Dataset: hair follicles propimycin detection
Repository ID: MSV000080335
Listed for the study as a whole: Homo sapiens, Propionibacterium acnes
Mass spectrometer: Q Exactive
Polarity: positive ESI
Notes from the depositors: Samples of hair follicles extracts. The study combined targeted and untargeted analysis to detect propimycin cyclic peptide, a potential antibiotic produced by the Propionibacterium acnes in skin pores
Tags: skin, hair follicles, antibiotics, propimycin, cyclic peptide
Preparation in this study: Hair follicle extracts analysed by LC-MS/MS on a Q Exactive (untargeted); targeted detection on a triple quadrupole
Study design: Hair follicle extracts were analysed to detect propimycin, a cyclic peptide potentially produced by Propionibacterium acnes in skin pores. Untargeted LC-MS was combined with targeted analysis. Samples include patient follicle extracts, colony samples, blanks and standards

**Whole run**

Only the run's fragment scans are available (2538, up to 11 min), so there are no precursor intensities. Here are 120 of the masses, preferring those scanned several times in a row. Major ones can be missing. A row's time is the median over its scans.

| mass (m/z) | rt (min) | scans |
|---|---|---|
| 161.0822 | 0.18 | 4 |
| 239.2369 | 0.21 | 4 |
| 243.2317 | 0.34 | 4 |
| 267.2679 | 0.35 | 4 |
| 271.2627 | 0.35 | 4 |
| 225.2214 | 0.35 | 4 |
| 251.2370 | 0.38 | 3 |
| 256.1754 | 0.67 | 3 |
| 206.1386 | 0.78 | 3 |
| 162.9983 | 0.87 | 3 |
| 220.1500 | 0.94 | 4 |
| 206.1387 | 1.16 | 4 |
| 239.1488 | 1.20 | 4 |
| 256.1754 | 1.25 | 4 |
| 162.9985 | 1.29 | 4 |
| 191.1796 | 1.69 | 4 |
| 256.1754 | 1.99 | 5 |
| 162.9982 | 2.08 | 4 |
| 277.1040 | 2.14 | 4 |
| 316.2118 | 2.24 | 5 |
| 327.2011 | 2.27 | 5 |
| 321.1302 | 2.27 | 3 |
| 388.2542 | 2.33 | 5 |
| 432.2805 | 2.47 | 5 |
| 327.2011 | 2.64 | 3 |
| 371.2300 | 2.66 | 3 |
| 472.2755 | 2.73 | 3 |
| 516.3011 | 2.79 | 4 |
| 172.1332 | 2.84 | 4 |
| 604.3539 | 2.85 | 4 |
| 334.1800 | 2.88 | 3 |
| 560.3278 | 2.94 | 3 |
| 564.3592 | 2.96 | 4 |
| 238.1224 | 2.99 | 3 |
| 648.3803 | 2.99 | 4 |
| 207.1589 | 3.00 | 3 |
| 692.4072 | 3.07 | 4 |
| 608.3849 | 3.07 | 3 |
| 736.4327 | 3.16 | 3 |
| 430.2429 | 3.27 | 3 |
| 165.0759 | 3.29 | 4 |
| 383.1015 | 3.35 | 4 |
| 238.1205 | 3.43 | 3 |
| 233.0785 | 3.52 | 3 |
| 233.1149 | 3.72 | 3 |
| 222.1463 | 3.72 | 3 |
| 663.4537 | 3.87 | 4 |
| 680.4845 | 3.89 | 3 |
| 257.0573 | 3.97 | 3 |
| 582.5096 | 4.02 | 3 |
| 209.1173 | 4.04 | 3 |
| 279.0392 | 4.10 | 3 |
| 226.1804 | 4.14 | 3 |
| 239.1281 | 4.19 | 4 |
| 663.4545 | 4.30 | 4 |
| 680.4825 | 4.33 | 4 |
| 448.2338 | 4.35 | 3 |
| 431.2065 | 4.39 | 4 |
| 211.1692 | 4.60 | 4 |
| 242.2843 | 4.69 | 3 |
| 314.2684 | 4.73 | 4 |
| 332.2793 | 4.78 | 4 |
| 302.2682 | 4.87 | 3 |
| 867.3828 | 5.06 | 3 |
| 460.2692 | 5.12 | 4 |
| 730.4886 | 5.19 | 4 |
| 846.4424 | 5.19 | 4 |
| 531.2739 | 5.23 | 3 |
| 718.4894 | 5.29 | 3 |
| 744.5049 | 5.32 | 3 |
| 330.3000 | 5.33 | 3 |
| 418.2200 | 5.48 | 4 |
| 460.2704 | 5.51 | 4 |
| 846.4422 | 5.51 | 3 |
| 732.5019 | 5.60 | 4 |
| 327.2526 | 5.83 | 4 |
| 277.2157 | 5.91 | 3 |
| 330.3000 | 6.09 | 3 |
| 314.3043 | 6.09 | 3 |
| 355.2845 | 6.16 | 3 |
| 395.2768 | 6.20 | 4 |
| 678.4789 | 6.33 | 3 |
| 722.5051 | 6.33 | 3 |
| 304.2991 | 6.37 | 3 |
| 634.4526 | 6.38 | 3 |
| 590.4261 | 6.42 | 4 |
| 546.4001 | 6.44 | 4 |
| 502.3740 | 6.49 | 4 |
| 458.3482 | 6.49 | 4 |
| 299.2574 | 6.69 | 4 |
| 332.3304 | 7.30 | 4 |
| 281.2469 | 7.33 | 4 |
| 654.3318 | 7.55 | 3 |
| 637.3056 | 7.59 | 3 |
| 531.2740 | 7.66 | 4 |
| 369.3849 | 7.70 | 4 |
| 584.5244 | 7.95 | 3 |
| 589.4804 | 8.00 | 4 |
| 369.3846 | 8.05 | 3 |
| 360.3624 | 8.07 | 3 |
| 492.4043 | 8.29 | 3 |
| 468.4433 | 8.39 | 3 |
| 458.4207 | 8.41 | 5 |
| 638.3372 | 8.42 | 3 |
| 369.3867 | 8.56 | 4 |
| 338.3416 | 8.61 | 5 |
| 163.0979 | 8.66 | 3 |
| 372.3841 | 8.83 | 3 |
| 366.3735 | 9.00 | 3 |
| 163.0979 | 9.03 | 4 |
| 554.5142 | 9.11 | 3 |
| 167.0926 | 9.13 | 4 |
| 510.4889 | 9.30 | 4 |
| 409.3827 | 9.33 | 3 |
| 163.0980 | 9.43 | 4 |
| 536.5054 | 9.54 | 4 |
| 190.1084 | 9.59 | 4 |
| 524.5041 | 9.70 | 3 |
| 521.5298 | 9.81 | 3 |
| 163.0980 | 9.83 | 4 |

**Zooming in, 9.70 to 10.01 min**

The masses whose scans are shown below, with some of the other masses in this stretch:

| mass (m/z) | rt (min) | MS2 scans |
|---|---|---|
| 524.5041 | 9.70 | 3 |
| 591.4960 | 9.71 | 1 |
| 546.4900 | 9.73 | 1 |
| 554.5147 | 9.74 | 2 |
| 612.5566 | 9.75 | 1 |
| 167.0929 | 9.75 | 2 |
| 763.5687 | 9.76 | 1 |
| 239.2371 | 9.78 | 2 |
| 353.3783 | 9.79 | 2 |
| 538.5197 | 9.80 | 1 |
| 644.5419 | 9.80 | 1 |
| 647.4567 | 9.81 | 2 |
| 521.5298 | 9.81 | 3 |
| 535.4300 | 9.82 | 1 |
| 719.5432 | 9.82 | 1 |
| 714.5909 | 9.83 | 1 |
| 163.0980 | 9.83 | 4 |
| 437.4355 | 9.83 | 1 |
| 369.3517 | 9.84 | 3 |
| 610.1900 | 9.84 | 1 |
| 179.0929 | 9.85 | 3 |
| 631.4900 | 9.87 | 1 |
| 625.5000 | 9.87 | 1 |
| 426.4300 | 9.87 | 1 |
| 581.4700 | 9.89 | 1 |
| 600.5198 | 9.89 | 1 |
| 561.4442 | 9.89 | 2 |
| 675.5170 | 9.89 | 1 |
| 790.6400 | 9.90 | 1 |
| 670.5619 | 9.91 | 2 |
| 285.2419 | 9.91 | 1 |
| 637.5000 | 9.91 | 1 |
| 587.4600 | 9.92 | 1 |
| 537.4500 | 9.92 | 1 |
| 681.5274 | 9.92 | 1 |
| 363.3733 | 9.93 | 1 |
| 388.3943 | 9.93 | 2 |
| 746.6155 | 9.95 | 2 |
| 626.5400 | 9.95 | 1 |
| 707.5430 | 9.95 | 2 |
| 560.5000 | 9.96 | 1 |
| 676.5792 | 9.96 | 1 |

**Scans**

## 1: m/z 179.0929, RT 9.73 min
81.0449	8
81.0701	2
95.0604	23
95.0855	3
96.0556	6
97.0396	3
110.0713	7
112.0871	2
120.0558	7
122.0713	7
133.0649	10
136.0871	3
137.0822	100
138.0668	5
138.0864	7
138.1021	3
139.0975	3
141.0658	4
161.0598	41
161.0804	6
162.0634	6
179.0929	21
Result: Losses from the precursor: C2H2O to 137.0822. C8H11N4O+; most likely C8H10N4O as [M+H]+. No structure assigned.

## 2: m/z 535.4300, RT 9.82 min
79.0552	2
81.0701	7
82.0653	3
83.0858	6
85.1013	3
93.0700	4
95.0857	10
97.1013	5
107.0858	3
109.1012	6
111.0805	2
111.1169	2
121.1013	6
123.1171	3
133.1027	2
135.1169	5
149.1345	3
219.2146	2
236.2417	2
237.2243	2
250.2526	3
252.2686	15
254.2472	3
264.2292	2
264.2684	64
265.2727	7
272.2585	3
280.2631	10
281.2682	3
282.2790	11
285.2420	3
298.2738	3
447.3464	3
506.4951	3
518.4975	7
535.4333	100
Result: Low-mass fragments fit 109.1012 C8H13+, 97.1013 C7H13+, 95.0857 C7H11+, 83.0858 C6H11+, 81.0701 C6H9+. Tentative formulas, best first: C28H59N2O7+ 0.12.

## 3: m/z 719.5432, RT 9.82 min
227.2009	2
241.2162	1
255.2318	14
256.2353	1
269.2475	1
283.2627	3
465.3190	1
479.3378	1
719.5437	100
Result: Tentative formulas, best first: C43H75O8+ 0.41.

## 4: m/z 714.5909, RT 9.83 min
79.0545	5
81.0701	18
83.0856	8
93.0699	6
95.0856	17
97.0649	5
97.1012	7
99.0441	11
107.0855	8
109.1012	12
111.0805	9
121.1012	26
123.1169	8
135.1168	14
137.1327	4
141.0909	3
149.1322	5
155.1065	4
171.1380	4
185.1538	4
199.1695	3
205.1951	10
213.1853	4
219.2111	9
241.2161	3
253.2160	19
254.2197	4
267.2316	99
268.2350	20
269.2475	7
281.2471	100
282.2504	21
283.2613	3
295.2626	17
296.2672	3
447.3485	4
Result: Low-mass fragments fit 111.0805 C7H11O+, 109.1012 C8H13+, 95.0856 C7H11+, 83.0856 C6H11+, 81.0701 C6H9+.

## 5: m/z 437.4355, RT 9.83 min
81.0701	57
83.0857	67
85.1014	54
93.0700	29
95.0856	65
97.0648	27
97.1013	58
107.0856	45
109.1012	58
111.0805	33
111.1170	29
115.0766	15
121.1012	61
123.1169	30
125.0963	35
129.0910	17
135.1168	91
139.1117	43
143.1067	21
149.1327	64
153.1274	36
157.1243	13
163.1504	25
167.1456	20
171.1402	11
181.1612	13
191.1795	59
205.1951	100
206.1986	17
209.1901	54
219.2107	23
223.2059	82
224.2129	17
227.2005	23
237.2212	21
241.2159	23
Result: Tentative formulas, best first: C29H57O2+ 0.85. Assuming C29H57O2+: assigned product ions: 223.2059 C15H27O+, 205.1951 C15H25+.

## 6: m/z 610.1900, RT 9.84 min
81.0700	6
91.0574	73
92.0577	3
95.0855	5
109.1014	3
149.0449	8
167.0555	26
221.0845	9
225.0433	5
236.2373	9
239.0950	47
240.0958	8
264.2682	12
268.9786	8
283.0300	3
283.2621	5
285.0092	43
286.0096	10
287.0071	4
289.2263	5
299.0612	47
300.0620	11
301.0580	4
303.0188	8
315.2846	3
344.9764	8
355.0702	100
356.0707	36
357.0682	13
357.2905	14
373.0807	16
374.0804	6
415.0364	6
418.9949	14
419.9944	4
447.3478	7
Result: Likely siloxane background ion.

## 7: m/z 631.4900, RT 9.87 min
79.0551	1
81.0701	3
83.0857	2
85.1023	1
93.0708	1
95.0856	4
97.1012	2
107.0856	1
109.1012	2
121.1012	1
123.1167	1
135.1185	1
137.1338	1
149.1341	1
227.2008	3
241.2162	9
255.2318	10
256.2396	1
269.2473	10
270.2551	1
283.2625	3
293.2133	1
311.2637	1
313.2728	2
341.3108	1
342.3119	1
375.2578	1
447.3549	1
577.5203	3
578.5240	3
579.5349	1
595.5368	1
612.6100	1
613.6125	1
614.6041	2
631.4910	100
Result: Low-mass fragments fit 109.1012 C8H13+, 97.1012 C7H13+, 95.0856 C7H11+, 83.0857 C6H11+, 81.0701 C6H9+. Tentative formulas, best first: C34H67N2O8+ 0.18; C39H67O6+ 0.09.

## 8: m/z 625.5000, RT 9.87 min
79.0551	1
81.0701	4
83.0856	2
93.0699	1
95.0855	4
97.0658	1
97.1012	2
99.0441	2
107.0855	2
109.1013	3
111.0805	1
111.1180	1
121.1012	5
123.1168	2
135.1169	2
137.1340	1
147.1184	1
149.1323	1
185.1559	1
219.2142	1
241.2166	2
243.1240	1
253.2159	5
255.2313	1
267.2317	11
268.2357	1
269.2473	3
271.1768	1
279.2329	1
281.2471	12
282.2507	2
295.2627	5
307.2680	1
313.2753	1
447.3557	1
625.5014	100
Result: Low-mass fragments fit 109.1013 C8H13+, 107.0855 C8H11+, 95.0855 C7H11+, 83.0856 C6H11+, 81.0701 C6H9+. Tentative formulas, best first: C37H69O7+ 0.24.

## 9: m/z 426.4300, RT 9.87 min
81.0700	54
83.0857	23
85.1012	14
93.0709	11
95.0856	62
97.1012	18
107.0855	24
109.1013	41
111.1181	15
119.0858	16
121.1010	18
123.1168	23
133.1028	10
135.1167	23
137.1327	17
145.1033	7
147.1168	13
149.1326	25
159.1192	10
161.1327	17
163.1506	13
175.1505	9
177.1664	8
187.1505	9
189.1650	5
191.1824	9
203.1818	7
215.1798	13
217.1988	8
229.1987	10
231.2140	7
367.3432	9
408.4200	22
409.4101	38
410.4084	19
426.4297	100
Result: Ion formula C27H56NO2+; adduct and structure open.

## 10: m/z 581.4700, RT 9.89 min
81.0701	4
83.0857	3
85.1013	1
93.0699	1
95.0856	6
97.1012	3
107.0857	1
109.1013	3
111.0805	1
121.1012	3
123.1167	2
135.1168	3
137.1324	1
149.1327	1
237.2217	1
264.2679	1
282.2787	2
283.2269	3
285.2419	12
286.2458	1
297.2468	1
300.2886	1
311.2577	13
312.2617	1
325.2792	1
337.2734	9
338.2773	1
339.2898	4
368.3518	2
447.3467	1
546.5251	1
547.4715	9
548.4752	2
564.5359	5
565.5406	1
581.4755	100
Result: Low-mass fragments fit 109.1013 C8H13+, 97.1012 C7H13+, 95.0856 C7H11+, 83.0857 C6H11+, 81.0701 C6H9+.

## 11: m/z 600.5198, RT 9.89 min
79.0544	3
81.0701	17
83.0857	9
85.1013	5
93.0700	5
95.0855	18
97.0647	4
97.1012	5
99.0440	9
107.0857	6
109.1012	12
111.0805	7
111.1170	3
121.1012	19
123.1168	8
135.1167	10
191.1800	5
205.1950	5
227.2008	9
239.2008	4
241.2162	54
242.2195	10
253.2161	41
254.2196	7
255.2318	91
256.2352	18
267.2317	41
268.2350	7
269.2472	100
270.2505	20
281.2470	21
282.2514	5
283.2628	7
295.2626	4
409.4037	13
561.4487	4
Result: Fragment formulas: 281.2470 C18H33O2+, 269.2472 C17H33O2+, 267.2317 C17H31O2+, 255.2318 C16H31O2+, 253.2161 C16H29O2+, 241.2162 C15H29O2+. Tentative composition C35H70NO6+.

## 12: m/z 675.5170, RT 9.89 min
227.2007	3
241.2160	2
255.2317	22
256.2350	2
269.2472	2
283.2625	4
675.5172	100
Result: Tentative formulas, best first: C41H71O7+ 0.52; C36H71N2O9+ 0.08. The first would be C41H70O7 as [M+H]+.

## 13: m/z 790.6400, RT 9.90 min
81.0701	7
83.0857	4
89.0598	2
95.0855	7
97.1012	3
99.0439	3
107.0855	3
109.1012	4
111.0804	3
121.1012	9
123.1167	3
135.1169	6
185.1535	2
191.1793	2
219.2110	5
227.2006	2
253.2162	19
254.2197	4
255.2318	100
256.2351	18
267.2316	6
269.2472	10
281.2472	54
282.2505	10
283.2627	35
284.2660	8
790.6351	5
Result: C44H88NO10+; most likely C44H84O10 as [M+NH4]+. No structure assigned.

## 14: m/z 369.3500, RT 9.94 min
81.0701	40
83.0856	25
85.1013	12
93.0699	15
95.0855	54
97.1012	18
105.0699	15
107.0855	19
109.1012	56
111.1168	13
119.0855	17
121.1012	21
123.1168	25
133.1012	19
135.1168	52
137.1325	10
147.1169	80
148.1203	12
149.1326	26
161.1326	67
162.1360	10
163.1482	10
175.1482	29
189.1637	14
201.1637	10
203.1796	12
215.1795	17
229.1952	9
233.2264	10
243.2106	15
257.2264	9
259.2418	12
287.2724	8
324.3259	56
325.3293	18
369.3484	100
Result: Low-mass fragments fit 161.1326 C12H17+, 147.1169 C11H15+, 109.1012 C8H13+, 95.0855 C7H11+, 81.0701 C6H9+.

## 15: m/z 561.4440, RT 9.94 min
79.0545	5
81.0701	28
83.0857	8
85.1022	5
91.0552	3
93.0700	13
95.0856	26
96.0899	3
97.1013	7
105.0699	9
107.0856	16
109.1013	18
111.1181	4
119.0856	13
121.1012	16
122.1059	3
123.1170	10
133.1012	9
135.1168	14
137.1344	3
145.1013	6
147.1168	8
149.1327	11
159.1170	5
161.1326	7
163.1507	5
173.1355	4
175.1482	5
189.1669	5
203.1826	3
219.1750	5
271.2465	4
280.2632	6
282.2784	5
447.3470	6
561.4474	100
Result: Low-mass fragments fit 119.0856 C9H11+, 109.1013 C8H13+, 107.0856 C8H11+, 95.0856 C7H11+, 81.0701 C6H9+.

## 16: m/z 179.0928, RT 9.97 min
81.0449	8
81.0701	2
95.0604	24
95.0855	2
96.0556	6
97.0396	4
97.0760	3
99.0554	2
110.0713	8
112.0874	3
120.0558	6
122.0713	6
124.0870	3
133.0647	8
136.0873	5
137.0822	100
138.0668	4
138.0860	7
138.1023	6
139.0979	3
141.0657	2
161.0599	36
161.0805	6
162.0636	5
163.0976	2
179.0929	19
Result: Losses from the precursor: C2H2O to 137.0822. Assigned product ions: 137.0822 C6H9N4+, 110.0713 C5H8N3+, 95.0604 C5H7N2+, 81.0449 C4H5N2+. C8H11N4O+; most likely C8H10N4O as [M+H]+. No structure assigned.

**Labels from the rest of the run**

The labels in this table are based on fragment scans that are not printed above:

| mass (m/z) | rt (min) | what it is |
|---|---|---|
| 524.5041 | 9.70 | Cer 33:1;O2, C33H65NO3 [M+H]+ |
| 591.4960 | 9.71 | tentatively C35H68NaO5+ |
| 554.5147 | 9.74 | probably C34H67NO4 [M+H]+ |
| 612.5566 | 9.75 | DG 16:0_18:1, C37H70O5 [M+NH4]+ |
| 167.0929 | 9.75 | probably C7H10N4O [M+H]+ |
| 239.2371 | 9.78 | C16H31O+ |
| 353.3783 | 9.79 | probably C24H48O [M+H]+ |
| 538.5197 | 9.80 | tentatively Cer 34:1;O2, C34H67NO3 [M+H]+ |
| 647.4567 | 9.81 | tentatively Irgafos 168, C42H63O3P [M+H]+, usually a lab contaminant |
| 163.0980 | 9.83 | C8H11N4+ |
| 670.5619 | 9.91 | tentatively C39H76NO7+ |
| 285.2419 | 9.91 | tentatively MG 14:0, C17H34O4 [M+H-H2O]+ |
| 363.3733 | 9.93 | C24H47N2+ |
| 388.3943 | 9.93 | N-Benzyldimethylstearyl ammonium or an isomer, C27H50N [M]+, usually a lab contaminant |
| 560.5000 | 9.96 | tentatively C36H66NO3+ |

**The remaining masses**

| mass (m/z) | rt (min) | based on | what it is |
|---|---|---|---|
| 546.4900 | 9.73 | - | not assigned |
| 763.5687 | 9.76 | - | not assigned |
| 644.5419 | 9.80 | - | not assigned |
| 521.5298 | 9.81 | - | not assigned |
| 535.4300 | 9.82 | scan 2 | not assigned |
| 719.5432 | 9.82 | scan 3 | not assigned |
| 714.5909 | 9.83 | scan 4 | not assigned |
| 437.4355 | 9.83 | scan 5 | not assigned |
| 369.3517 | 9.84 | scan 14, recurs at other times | not assigned (perhaps background, or a peak's tail) |
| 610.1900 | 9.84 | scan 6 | probably a siloxane background ion |
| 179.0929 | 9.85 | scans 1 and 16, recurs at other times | probably C8H10N4O [M+H]+ (perhaps background, or a peak's tail) |
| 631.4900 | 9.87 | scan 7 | not assigned |
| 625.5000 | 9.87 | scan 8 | not assigned |
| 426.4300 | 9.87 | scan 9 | C27H56NO2+ |
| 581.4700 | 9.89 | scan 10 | not assigned |
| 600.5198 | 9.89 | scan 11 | tentatively C35H70NO6+ |
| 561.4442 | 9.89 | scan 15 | not assigned |
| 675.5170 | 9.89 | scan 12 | not assigned |
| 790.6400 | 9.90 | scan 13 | probably C44H84O10 [M+NH4]+ |
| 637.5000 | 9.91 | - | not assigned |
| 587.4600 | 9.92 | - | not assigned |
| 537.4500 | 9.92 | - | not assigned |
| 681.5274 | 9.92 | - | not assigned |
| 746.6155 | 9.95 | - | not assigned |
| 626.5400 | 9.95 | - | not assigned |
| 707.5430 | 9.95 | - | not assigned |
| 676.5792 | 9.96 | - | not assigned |